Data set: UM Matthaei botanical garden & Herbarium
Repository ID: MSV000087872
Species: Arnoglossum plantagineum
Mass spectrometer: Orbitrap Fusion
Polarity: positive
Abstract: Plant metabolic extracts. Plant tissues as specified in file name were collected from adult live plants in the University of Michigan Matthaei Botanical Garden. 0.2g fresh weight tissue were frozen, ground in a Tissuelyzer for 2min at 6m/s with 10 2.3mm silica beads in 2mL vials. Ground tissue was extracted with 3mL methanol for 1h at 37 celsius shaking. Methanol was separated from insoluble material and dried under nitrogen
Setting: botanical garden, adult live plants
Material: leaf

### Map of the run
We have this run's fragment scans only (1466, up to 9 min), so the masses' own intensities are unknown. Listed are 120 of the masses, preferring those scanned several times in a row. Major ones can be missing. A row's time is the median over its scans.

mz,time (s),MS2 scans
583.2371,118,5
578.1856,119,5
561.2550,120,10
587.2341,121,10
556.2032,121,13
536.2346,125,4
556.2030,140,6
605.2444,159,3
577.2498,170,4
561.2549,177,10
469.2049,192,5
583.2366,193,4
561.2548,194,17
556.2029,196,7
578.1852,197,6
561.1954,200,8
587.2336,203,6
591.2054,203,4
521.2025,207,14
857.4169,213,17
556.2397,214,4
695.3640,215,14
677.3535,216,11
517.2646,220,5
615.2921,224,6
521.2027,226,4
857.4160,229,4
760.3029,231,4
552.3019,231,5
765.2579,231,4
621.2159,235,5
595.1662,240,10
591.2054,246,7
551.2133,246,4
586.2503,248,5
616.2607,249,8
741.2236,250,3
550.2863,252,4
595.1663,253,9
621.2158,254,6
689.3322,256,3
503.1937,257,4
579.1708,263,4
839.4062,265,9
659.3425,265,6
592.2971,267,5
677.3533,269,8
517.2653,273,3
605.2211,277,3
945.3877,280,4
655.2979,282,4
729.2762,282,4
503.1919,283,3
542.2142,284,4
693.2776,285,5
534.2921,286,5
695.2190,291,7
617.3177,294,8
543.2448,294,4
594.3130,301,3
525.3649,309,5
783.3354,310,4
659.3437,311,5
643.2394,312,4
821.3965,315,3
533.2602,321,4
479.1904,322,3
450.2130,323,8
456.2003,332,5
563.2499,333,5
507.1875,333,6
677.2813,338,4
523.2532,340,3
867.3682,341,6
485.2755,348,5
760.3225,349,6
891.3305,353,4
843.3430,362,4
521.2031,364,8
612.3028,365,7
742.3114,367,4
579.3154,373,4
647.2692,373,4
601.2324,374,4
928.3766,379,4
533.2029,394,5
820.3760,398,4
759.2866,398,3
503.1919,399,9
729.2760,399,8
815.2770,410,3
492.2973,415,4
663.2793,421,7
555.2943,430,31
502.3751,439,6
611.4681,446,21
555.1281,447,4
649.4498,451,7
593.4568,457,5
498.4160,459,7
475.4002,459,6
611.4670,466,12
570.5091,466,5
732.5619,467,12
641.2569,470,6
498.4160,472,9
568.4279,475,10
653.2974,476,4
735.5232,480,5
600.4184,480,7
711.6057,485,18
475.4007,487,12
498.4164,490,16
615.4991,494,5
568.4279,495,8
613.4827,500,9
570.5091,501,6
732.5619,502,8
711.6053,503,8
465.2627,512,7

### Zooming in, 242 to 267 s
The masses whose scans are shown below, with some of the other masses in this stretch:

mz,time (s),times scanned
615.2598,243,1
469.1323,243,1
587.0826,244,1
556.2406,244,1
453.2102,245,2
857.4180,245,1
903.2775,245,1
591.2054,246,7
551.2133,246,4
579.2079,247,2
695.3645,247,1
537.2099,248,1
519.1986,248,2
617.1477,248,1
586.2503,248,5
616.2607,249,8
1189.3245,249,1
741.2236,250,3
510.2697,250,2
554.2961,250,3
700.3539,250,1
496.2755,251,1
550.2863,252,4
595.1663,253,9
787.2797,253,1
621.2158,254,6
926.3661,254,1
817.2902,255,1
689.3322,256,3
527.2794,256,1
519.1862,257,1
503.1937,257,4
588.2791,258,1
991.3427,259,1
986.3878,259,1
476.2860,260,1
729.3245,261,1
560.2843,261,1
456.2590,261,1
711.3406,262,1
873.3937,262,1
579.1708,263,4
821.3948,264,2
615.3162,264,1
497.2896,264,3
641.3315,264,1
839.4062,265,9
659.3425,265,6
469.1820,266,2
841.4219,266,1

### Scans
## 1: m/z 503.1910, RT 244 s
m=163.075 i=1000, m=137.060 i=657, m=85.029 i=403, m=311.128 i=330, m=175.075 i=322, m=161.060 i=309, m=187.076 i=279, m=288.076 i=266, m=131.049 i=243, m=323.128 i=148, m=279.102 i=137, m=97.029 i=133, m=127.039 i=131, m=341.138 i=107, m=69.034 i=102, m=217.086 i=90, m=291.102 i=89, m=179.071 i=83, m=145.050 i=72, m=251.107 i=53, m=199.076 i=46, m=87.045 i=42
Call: Composition C26H31O10+; not identified further.
Fragment ions:
  69.034 = C4H5O+
  85.029 = C4H5O2+
  87.045 = C4H7O2+
  97.029 = C5H5O2+
  127.039 = C6H7O3+
  131.049 = C9H7O+
  137.060 = C8H9O2+
  145.050 = C6H9O4+
  161.060 = C10H9O2+
  163.075 = C10H11O2+
  175.075 = C11H11O2+
  179.071 = C10H11O3+
  187.076 = C12H11O2+
  199.076 = C13H11O2+
  217.086 = C13H13O3+
  251.107 = C17H15O2+
  279.102 = C18H15O3+
  291.102 = C19H15O3+
  311.128 = C19H19O4+
  323.128 = C20H19O4+
  341.138 = C20H21O5+

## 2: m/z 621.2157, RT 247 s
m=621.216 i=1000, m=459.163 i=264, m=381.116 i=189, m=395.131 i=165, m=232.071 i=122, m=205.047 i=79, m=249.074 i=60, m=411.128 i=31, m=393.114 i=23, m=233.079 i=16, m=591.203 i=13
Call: Likely formula C28H38O14 ([M+Na]+, ion C28H38NaO14+).
Chance of each structure for C28H38O14 [M+Na]+:
  COc1cc(C=CCO)cc(OC)c1OC(CO)C(O)c1cc(OC)c(OC2OC(CO)C(O)C(O)C2O)c(OC)c1, p=0.44
  COc1cc(C(O)C(COC2OC(CO)C(O)C(O)C2O)Oc2c(OC)cc(CC=CO)cc2OC)cc(OC)c1O, p=0.04
  COc1cc(OC(CO)C(O)c2cc(OC)c(OC3OC(CO)C(O)C(O)C3O)c(OC)c2)c(OC)cc1C=CCO, p=0.04
  none of these, p=0.48
Fragment ions:
  205.047 = C9H10NaO4+
  232.071 = C11H13NaO4+•
  233.079 = C11H14NaO4+
  249.074 = C11H14NaO5+
  381.116 = C16H22NaO9+
  393.114 = C17H22NaO9+
  395.131 = C17H24NaO9+
  459.163 = C22H28NaO9+
  591.203 = C27H36NaO13+
  621.216 = C28H38NaO14+ precursor

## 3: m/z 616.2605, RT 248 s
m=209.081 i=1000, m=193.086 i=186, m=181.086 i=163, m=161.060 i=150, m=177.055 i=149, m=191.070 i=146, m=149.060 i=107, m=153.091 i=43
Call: Comes out with scan 2, and the two masses fit one molecule, C28H38O14, as [M+Na]+ there and [M+NH4]+ here. [M+NH4]+ of C28H38O14; a weak lead is COc1cc(C=CCO)cc(OC)c1OC(CO)C(O)c1cc(OC)c(OC2OC(CO)C(O)C(O)C2O)c(OC)c1 or something close to it.
Chance of each structure for C28H38O14 [M+NH4]+:
  COc1cc(C=CCO)cc(OC)c1OC(CO)C(O)c1cc(OC)c(OC2OC(CO)C(O)C(O)C2O)c(OC)c1, p=0.11
  COc1cc(C(O)C(COC2OC(CO)C(O)C(O)C2O)Oc2c(OC)cc(C=CCO)cc2OC)cc(OC)c1O, p=0.09
  COc1cc(C(O)C(CO)Oc2c(OC)cc(C=CCOC3OC(CO)C(O)C(O)C3O)cc2OC)cc(OC)c1O, p=0.04
  COc1cc(C(O)C(COC2C(O)OC(CO)C(O)C2O)Oc2c(OC)cc(C=CCO)cc2OC)cc(OC)c1O, p=0.03
  none of these, p=0.73
Fragment ions:
  149.060 = C9H9O2+
  153.091 = C9H13O2+
  161.060 = C10H9O2+
  177.055 = C10H9O3+
  181.086 = C10H13O3+
  191.070 = C11H11O3+
  193.086 = C11H13O3+
  209.081 = C11H13O4+

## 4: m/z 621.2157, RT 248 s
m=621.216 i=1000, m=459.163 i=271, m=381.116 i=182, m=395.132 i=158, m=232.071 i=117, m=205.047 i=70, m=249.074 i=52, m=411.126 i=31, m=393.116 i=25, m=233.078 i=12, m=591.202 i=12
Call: Comes out with scan 3, and the two masses fit one molecule, C28H38O14, as [M+NH4]+ there and [M+Na]+ here. The ion is then C28H38NaO14+.
Chance of each structure for C28H38O14 [M+Na]+:
  COc1cc(C=CCO)cc(OC)c1OC(CO)C(O)c1cc(OC)c(OC2OC(CO)C(O)C(O)C2O)c(OC)c1, p=0.44
  COc1cc(C(O)C(COC2OC(CO)C(O)C(O)C2O)Oc2c(OC)cc(CC=CO)cc2OC)cc(OC)c1O, p=0.04
  COc1cc(OC(CO)C(O)c2cc(OC)c(OC3OC(CO)C(O)C(O)C3O)c(OC)c2)c(OC)cc1C=CCO, p=0.04
  none of these, p=0.48
Fragment ions:
  205.047 = C9H10NaO4+
  232.071 = C11H13NaO4+•
  233.078 = C11H14NaO4+
  249.074 = C11H14NaO5+
  381.116 = C16H22NaO9+
  393.116 = C17H22NaO9+
  395.132 = C17H24NaO9+
  411.126 = C17H24NaO10+
  459.163 = C22H28NaO9+
  621.216 = C28H38NaO14+ precursor

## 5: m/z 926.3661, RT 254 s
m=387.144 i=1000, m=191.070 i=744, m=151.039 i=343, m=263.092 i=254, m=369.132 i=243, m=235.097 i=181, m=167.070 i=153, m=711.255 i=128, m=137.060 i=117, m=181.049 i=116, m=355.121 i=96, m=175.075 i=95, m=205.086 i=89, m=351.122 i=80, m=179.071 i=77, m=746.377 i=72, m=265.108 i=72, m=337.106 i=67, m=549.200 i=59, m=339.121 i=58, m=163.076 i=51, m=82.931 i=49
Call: Likely formula C43H56O21 ([M+NH4]+, ion C43H60NO21+).
Chance of each structure for C43H56O21 [M+NH4]+:
  COc1cc(C(O)C(CO)Oc2c(OC)cc(C3OCC4C(c5ccc(OC6OC(CO)C(O)C(O)C6O)c(OC)c5)OCC34)cc2OC)ccc1OC1OC(CO)C(O)C(O)C1O, p=0.11
  none of these, p=0.89
Fragment ions:
  137.060 = C8H9O2+
  151.039 = C8H7O3+
  163.076 = C10H11O2+
  167.070 = C9H11O3+
  175.075 = C11H11O2+
  179.071 = C10H11O3+
  181.049 = C9H9O4+
  191.070 = C11H11O3+
  205.086 = C12H13O3+
  235.097 = C13H15O4+
  263.092 = C14H15O5+
  265.108 = C14H17O5+
  337.106 = C20H17O5+
  351.122 = C21H19O5+
  369.132 = C21H21O6+
  387.144 = C21H23O7+
  711.255 = C29H45NO19+•
  746.377 = C39H56NO13+

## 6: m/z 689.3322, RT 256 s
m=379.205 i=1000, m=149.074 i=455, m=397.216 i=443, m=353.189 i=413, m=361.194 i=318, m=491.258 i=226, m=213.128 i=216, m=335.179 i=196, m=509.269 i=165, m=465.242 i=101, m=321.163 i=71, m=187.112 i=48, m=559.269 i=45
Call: Mass differences fit C6H12O6 to 509.269.

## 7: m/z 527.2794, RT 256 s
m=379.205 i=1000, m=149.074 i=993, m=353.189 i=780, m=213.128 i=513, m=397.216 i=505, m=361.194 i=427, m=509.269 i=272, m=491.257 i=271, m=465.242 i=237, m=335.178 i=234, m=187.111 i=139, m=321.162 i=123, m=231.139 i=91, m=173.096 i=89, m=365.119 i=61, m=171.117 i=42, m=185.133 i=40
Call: Ranked ion formulas (unconfirmed): C26H43N2O7S+, score 0.50. Mass differences fit H2O to 509.269, 2 H2O to 491.257.

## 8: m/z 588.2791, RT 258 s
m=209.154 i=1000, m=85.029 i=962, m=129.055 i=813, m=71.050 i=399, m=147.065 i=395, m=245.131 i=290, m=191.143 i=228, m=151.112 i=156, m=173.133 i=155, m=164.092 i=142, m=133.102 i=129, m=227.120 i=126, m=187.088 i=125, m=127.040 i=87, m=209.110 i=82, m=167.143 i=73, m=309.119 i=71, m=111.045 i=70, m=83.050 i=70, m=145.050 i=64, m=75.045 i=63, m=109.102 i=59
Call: Tentative composition C31H42NO10+.
Fragment ions:
  71.050 = C4H7O+
  75.045 = C3H7O2+
  83.050 = C5H7O+
  85.029 = C4H5O2+
  109.102 = C8H13+
  111.045 = C6H7O2+
  127.040 = C6H7O3+
  129.055 = C6H9O3+
  133.102 = C10H13+
  145.050 = C6H9O4+
  147.065 = C6H11O4+
  151.112 = C10H15O+
  164.092 = C6H14NO4+
  167.143 = C11H19O+
  173.133 = C13H17+
  191.143 = C13H19O+
  209.154 = C13H21O2+
  309.119 = C12H21O9+

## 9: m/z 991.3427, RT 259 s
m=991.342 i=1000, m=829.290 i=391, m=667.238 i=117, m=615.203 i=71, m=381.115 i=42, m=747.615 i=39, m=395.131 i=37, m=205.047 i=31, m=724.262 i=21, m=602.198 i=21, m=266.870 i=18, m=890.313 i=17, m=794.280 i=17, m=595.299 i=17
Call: Tentative composition C45H60NaO23+.
Fragment ions:
  205.047 = C9H10NaO4+
  381.115 = C16H22NaO9+
  395.131 = C17H24NaO9+
  595.299 = C27H47O14+
  615.203 = C29H36NaO13+
  667.238 = C33H40NaO13+
  829.290 = C39H50NaO18+
  991.342 = C45H60NaO23+ precursor

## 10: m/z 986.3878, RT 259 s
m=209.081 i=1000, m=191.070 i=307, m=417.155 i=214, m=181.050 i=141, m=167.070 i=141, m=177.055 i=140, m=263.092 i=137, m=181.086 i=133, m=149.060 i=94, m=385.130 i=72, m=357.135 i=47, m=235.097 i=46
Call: Likely formula C45H60O23 ([M+NH4]+, ion C45H64NO23+). Class: Lignan glycosides.
Fragment ions:
  149.060 = C9H9O2+
  167.070 = C9H11O3+
  177.055 = C10H9O3+
  181.050 = C9H9O4+
  181.086 = C10H13O3+
  191.070 = C11H11O3+
  209.081 = C11H13O4+
  235.097 = C13H15O4+
  263.092 = C14H15O5+
  357.135 = C20H21O6+
  385.130 = C21H21O7+
  417.155 = C22H25O8+

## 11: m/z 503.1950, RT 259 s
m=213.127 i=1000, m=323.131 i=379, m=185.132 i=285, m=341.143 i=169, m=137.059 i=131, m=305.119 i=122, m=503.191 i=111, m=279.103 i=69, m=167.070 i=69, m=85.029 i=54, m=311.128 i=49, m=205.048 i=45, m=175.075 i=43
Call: Composition C23H35O10S+; not identified further.
Fragment ions:
  85.029 = C4H5O2+
  137.059 = C8H9O2+
  167.070 = C9H11O3+
  175.075 = C11H11O2+
  185.132 = C14H17+
  213.127 = C15H17O+
  305.119 = C20H17O3+
  323.131 = C17H23O4S+
  341.143 = C17H25O5S+
  503.191 = C23H35O10S+ precursor

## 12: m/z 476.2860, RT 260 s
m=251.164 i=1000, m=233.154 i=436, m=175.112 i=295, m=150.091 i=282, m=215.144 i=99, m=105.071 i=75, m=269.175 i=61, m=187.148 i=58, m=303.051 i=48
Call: Composition C23H42NO9+; not identified further.
Fragment ions:
  105.071 = C8H9+
  150.091 = C9H12NO+
  175.112 = C12H15O+
  187.148 = C14H19+
  215.144 = C15H19O+
  233.154 = C15H21O2+
  251.164 = C15H23O3+
  269.175 = C15H25O4+

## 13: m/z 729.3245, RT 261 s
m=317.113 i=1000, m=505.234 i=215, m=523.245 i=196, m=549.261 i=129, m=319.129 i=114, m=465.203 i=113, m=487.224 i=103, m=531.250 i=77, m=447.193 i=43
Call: Tentative composition C37H49N2O13+. This scan alone may not settle the call.
Fragment ions:
  317.113 = C16H17N2O5+
  319.129 = C16H19N2O5+
  447.193 = C26H27N2O5+
  465.203 = C26H29N2O6+
  487.224 = C29H31N2O5+
  505.234 = C29H33N2O6+
  523.245 = C29H35N2O7+
  531.250 = C31H35N2O6+
  549.261 = C31H37N2O7+

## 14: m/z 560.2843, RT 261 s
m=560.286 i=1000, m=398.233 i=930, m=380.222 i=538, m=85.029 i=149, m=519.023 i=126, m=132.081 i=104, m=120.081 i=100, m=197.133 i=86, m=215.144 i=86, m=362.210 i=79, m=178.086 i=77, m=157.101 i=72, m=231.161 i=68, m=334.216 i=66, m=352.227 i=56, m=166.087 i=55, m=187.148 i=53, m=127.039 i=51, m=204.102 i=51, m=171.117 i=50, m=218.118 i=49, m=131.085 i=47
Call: Tentative composition C30H42NO9+.
Fragment ions:
  85.029 = C4H5O2+
  120.081 = C8H10N+
  127.039 = C6H7O3+
  131.085 = C10H11+
  132.081 = C9H10N+
  157.101 = C12H13+
  166.087 = C9H12NO2+
  171.117 = C13H15+
  178.086 = C10H12NO2+
  187.148 = C14H19+
  197.133 = C15H17+
  204.102 = C12H14NO2+
  215.144 = C15H19O+
  218.118 = C13H16NO2+
  334.216 = C23H28NO+
  352.227 = C23H30NO2+
  362.210 = C24H28NO2+
  380.222 = C24H30NO3+
  398.233 = C24H32NO4+
  560.286 = C30H42NO9+ precursor

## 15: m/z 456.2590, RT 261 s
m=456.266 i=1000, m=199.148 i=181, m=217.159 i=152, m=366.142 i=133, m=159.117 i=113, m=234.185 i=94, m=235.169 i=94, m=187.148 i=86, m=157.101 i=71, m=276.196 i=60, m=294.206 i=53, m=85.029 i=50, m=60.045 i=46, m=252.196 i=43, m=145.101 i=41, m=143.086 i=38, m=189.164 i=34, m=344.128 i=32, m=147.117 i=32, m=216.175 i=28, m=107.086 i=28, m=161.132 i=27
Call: Mass differences fit C6H10O5 to 294.206, C6H12O6 to 276.196. By mass alone: 161.132 C12H17+, 159.117 C12H15+, 157.101 C12H13+, 147.117 C11H15+, 145.101 C11H13+, 143.086 C11H11+, 107.086 C8H11+, 85.029 C4H5O2+, 60.045 C2H6NO+.

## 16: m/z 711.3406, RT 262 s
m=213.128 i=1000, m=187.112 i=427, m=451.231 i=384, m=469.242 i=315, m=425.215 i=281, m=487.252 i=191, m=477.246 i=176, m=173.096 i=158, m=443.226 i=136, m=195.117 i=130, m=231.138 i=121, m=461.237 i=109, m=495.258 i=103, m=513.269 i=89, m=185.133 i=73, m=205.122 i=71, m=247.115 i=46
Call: Ranked ion formulas (unconfirmed): C36H55O12S+, score 0.19.

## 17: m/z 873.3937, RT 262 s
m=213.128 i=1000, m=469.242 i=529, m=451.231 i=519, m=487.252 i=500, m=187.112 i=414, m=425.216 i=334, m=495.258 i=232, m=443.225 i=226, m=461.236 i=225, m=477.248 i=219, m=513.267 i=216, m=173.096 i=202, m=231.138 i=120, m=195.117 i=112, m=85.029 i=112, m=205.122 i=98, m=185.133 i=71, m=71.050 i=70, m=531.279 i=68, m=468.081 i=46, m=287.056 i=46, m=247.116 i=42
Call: Tentative composition C38H65O22+. This ion alone may not settle the call.
Fragment ions:
  71.050 = C4H7O+
  85.029 = C4H5O2+
  173.096 = C12H13O+
  185.133 = C14H17+
  187.112 = C13H15O+
  195.117 = C15H15+
  205.122 = C13H17O2+
  213.128 = C15H17O+
  231.138 = C15H19O2+
  287.056 = C15H11O6+
  425.216 = C22H33O8+
  451.231 = C24H35O8+
  461.236 = C22H37O10+
  469.242 = C24H37O9+
  477.248 = C26H37O8+
  495.258 = C26H39O9+
  531.279 = C26H43O11+

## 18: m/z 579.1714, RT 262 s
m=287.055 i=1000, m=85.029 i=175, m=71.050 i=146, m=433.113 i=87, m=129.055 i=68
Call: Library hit: Kaempferitrin; C27H30O14; [M+H]+; CC1OC(Oc2cc(O)c3c(=O)c(OC4OC(C)C(O)C(O)C4O)c(-c4ccc(O)cc4)oc3c2)C(O)C(O)C1O. Regioisomers cannot be ruled out by MS2. Class: Phenylpropanoids and polyketides / Flavonoids.
Fragment ions:
  71.050 = C4H7O+
  85.029 = C4H5O2+
  129.055 = C6H9O3+
  287.055 = C15H11O6+
  433.113 = C21H21O10+

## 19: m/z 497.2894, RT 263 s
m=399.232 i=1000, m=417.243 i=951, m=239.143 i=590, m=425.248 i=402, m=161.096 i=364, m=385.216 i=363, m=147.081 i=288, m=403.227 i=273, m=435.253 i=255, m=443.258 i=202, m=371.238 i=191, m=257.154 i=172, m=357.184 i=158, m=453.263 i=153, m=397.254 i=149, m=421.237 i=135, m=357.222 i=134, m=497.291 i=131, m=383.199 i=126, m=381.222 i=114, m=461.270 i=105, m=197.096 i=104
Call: Tentative composition C30H41O6+.
Fragment ions:
  147.081 = C10H11O+
  161.096 = C11H13O+
  197.096 = C14H13O+
  239.143 = C17H19O+
  257.154 = C17H21O2+
  371.238 = C27H31O+
  381.222 = C28H29O+
  383.199 = C27H27O2+
  385.216 = C27H29O2+
  397.254 = C29H33O+
  399.232 = C28H31O2+
  403.227 = C27H31O3+
  417.243 = C28H33O3+
  421.237 = C27H33O4+
  425.248 = C30H33O2+
  435.253 = C28H35O4+
  443.258 = C30H35O3+
  453.263 = C28H37O5+
  461.270 = C30H37O4+
  497.291 = C30H41O6+ precursor

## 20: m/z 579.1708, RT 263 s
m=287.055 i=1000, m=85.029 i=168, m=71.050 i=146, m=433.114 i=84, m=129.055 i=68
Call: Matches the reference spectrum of Kaempferitrin. Formula C27H30O14, ion [M+H]+, structure OC1C(C)OC(Oc2cc(O)c3c(=O)c(OC4OC(C)C(O)C(O)C4O)c(-c4ccc(O)cc4)oc3c2)C(O)C1O. A positional isomer or stereoisomer could give the same spectrum.
Fragment ions:
  71.050 = C4H7O+
  85.029 = C4H5O2+
  129.055 = C6H9O3+
  287.055 = C15H11O6+
  433.114 = C21H21O10+

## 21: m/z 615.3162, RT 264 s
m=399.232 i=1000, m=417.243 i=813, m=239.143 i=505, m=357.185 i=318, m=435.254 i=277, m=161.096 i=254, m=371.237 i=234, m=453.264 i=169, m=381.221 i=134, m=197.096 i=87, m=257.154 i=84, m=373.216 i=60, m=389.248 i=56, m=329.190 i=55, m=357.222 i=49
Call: Tentative composition C34H47O10+.
Fragment ions:
  161.096 = C11H13O+
  197.096 = C14H13O+
  239.143 = C17H19O+
  257.154 = C17H21O2+
  329.190 = C24H25O+
  357.222 = C26H29O+
  371.237 = C27H31O+
  373.216 = C26H29O2+
  389.248 = C27H33O2+
  417.243 = C28H33O3+
  435.254 = C28H35O4+
  453.264 = C28H37O5+

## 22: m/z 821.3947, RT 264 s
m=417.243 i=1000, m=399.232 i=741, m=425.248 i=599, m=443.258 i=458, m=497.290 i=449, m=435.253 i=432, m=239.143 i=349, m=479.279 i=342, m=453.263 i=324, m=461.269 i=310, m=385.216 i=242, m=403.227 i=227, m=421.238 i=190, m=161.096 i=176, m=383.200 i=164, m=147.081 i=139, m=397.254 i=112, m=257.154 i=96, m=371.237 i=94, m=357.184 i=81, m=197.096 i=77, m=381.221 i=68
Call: Likely formula C42H60O16 ([M+H]+, ion C42H61O16+).
Fragment ions:
  147.081 = C10H11O+
  161.096 = C11H13O+
  197.096 = C14H13O+
  239.143 = C17H19O+
  257.154 = C17H21O2+
  357.184 = C25H25O2+
  371.237 = C27H31O+
  381.221 = C28H29O+
  383.200 = C27H27O2+
  385.216 = C27H29O2+
  397.254 = C29H33O+
  399.232 = C28H31O2+
  403.227 = C27H31O3+
  417.243 = C28H33O3+
  421.238 = C27H33O4+
  425.248 = C30H33O2+
  435.253 = C28H35O4+
  443.258 = C30H35O3+
  453.263 = C28H37O5+
  461.269 = C30H37O4+
  479.279 = C30H39O5+
  497.290 = C30H41O6+

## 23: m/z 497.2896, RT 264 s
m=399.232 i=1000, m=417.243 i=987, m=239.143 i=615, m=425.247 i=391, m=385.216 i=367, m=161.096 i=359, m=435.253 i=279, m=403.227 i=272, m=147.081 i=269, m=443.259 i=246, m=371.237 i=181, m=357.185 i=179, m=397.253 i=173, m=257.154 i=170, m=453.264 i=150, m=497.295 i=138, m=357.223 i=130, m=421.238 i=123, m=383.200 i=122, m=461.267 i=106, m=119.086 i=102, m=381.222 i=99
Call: Tentative composition C30H41O6+.
Fragment ions:
  119.086 = C9H11+
  147.081 = C10H11O+
  161.096 = C11H13O+
  239.143 = C17H19O+
  257.154 = C17H21O2+
  371.237 = C27H31O+
  381.222 = C28H29O+
  383.200 = C27H27O2+
  385.216 = C27H29O2+
  397.253 = C29H33O+
  399.232 = C28H31O2+
  403.227 = C27H31O3+
  417.243 = C28H33O3+
  421.238 = C27H33O4+
  425.247 = C30H33O2+
  435.253 = C28H35O4+
  443.259 = C30H35O3+
  453.264 = C28H37O5+
  461.267 = C30H37O4+
  497.295 = C30H41O6+ precursor

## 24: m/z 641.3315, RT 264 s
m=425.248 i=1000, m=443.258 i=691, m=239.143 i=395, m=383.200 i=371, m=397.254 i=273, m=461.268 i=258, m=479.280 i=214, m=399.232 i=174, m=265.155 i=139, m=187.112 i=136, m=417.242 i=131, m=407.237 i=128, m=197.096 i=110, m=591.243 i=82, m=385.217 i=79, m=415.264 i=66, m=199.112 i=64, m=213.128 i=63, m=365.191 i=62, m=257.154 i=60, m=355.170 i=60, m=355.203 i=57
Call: Tentative composition C36H49O10+.
Fragment ions:
  187.112 = C13H15O+
  197.096 = C14H13O+
  199.112 = C14H15O+
  213.128 = C15H17O+
  239.143 = C17H19O+
  257.154 = C17H21O2+
  385.217 = C27H29O2+
  397.254 = C29H33O+
  399.232 = C28H31O2+
  415.264 = C29H35O2+
  417.242 = C28H33O3+
  443.258 = C30H35O3+
  461.268 = C30H37O4+
  479.280 = C30H39O5+

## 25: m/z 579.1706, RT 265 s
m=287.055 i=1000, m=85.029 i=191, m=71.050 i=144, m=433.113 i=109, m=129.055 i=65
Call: Level 2: Kaempferitrin | C27H30O14 | [M+H]+ | CC1OC(Oc2cc(O)c3c(=O)c(OC4OC(C)C(O)C(O)C4O)c(-c4ccc(O)cc4)oc3c2)C(O)C(O)C1O A positional isomer or stereoisomer could give the same spectrum.
Fragment ions:
  71.050 = C4H7O+
  85.029 = C4H5O2+
  129.055 = C6H9O3+
  287.055 = C15H11O6+
  433.113 = C21H21O10+

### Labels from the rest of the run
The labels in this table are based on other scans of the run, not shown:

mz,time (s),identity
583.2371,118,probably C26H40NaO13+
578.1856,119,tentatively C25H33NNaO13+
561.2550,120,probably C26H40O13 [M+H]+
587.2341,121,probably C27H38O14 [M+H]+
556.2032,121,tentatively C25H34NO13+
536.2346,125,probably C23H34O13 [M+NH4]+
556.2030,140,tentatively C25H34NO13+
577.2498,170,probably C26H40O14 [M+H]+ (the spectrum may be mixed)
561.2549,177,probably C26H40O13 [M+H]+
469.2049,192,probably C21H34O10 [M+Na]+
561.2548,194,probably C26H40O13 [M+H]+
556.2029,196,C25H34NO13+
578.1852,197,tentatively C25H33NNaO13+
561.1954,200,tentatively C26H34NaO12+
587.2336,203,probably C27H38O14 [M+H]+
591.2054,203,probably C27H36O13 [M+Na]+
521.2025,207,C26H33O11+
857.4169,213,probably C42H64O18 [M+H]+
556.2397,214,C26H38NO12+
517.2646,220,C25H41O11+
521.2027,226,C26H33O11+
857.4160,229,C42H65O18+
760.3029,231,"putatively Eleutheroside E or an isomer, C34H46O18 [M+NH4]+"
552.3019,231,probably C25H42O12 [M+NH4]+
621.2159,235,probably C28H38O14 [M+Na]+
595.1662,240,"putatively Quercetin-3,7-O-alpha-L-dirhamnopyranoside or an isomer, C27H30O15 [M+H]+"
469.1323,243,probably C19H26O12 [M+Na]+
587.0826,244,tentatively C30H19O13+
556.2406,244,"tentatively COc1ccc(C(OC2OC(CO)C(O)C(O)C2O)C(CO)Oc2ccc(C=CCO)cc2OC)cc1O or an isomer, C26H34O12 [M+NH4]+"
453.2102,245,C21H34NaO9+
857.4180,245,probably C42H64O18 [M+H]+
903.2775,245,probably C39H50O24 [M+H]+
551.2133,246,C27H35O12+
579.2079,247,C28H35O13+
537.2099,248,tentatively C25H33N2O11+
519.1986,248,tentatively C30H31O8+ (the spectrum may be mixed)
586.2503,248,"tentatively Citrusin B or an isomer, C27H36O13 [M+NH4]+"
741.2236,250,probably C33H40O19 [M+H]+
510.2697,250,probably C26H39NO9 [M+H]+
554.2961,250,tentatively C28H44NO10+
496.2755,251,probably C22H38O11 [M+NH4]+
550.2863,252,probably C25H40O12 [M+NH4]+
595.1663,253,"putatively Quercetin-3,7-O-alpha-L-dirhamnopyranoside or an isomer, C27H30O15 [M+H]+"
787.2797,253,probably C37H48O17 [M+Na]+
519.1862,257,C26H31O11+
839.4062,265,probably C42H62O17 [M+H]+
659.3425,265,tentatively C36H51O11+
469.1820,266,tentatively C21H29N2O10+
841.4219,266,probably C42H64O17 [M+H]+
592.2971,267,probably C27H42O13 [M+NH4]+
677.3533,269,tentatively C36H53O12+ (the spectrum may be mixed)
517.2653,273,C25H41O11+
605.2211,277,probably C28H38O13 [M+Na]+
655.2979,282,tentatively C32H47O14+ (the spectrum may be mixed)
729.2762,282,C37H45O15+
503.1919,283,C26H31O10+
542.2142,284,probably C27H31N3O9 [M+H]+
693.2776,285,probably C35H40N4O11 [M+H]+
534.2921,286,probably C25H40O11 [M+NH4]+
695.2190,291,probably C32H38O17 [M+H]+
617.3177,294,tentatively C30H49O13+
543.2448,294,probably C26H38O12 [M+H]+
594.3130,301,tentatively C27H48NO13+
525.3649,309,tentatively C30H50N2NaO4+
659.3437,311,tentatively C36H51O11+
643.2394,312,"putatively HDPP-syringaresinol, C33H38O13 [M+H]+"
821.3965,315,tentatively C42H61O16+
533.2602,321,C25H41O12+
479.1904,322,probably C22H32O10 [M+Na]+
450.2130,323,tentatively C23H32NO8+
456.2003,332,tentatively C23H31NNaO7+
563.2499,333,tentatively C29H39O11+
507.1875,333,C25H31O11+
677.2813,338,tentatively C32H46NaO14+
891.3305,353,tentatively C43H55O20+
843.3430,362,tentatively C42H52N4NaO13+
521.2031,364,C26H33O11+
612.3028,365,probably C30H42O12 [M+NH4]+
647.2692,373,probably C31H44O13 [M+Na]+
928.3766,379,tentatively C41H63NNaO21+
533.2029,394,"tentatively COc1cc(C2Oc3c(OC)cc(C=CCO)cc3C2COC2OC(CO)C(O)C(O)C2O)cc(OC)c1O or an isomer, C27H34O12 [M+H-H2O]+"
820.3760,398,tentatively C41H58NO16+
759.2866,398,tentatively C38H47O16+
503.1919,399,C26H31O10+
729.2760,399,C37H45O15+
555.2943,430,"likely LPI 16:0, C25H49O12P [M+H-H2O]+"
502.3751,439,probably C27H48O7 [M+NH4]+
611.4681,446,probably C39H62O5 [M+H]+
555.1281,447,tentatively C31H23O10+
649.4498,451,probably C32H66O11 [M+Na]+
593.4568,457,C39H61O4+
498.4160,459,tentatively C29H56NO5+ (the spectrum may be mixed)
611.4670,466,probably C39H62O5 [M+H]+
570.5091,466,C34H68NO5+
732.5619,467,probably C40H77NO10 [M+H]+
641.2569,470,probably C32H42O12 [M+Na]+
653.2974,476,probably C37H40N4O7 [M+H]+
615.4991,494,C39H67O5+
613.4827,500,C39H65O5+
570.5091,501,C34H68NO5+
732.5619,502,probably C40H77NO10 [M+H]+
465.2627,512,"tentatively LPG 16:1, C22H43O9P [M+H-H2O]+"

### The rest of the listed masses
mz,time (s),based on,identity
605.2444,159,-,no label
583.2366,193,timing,probably [M+Na]+ of the molecule that gives 561.2548 (C26H40O13)
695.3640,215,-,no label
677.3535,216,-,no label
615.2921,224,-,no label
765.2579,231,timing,probably [M+Na]+ of the molecule that gives 760.3029 (putatively Eleutheroside E or an isomer)
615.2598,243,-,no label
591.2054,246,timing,probably [M+Na]+ of the molecule that gives 586.2503 (tentatively Citrusin B or an isomer)
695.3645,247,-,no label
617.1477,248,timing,"probably [M+Na]+ of the molecule that gives 595.1663 (putatively Quercetin-3,7-O-alpha-L-dirhamnopyranoside or an isomer)"
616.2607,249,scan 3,"tentatively COc1cc(C=CCO)cc(OC)c1OC(CO)C(O)c1cc(OC)c(OC2OC(CO)C(O)C(O)C2O)c(OC)c1 or an isomer, C28H38O14 [M+NH4]+"
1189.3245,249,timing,"probably [2M+H]+ of the molecule that gives 595.1663 (putatively Quercetin-3,7-O-alpha-L-dirhamnopyranoside or an isomer)"
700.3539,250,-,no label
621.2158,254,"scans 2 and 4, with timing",probably [M+Na]+ of the molecule that gives 616.2607 (C28H38O14)
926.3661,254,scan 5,probably C43H56O21 [M+NH4]+
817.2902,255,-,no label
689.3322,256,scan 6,no label
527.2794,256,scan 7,no label
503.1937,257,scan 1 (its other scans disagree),C26H31O10+
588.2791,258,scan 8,tentatively C31H42NO10+
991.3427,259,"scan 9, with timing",probably [M+Na]+ of the molecule that gives 986.3878 (C45H60O23)
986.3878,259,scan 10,probably C45H60O23 [M+NH4]+
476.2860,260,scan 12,C23H42NO9+
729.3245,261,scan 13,tentatively C37H49N2O13+
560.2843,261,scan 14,tentatively C30H42NO9+
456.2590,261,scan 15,no label
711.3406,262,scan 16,no label
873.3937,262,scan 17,tentatively C38H65O22+
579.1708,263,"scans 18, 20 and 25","putatively Kaempferitrin or an isomer, C27H30O14 [M+H]+"
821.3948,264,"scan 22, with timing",probably [M+H-H2O]+ of the molecule that gives 839.4062 (C42H62O17)
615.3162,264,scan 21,tentatively C34H47O10+
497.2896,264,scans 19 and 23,tentatively C30H41O6+
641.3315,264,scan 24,tentatively C36H49O10+
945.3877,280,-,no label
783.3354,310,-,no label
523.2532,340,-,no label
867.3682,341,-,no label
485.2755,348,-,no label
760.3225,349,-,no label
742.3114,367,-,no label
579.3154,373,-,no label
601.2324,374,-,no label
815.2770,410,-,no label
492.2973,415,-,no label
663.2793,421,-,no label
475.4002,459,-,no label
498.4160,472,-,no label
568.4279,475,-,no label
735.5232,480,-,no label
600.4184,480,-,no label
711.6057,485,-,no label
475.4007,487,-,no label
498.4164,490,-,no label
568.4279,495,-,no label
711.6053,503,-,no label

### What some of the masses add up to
- At 194 s, 2 masses probably come from one molecule, C26H40O13: 561.2548 [M+H]+ and 583.2366 [M+Na]+.
- At 231 s, 2 masses probably come from one molecule, putatively Eleutheroside E or an isomer (C34H46O18): 760.3029 [M+NH4]+ and 765.2579 [M+Na]+.
- At 248 s, 2 masses probably come from one molecule, tentatively Citrusin B or an isomer (C27H36O13): 586.2503 [M+NH4]+ and 591.2054 [M+Na]+.
- At 249 s, 2 masses probably come from one molecule, tentatively COc1cc(C=CCO)cc(OC)c1OC(CO)C(O)c1cc(OC)c(OC2OC(CO)C(O)C(O)C2O)c(OC)c1 or an isomer (C28H38O14): 616.2607 [M+NH4]+ and 621.2158 [M+Na]+.
- At 253 s, 3 masses probably come from one molecule, putatively Quercetin-3,7-O-alpha-L-dirhamnopyranoside or an isomer (C27H30O15): 595.1663 [M+H]+, 617.1477 [M+Na]+ and 1189.3245 [2M+H]+.
- At 259 s, 2 masses probably come from one molecule, C45H60O23: 986.3878 [M+NH4]+ and 991.3427 [M+Na]+.
- At 265 s, 2 masses probably come from one molecule, C42H62O17: 839.4062 [M+H]+ and 821.3948 [M+H-H2O]+.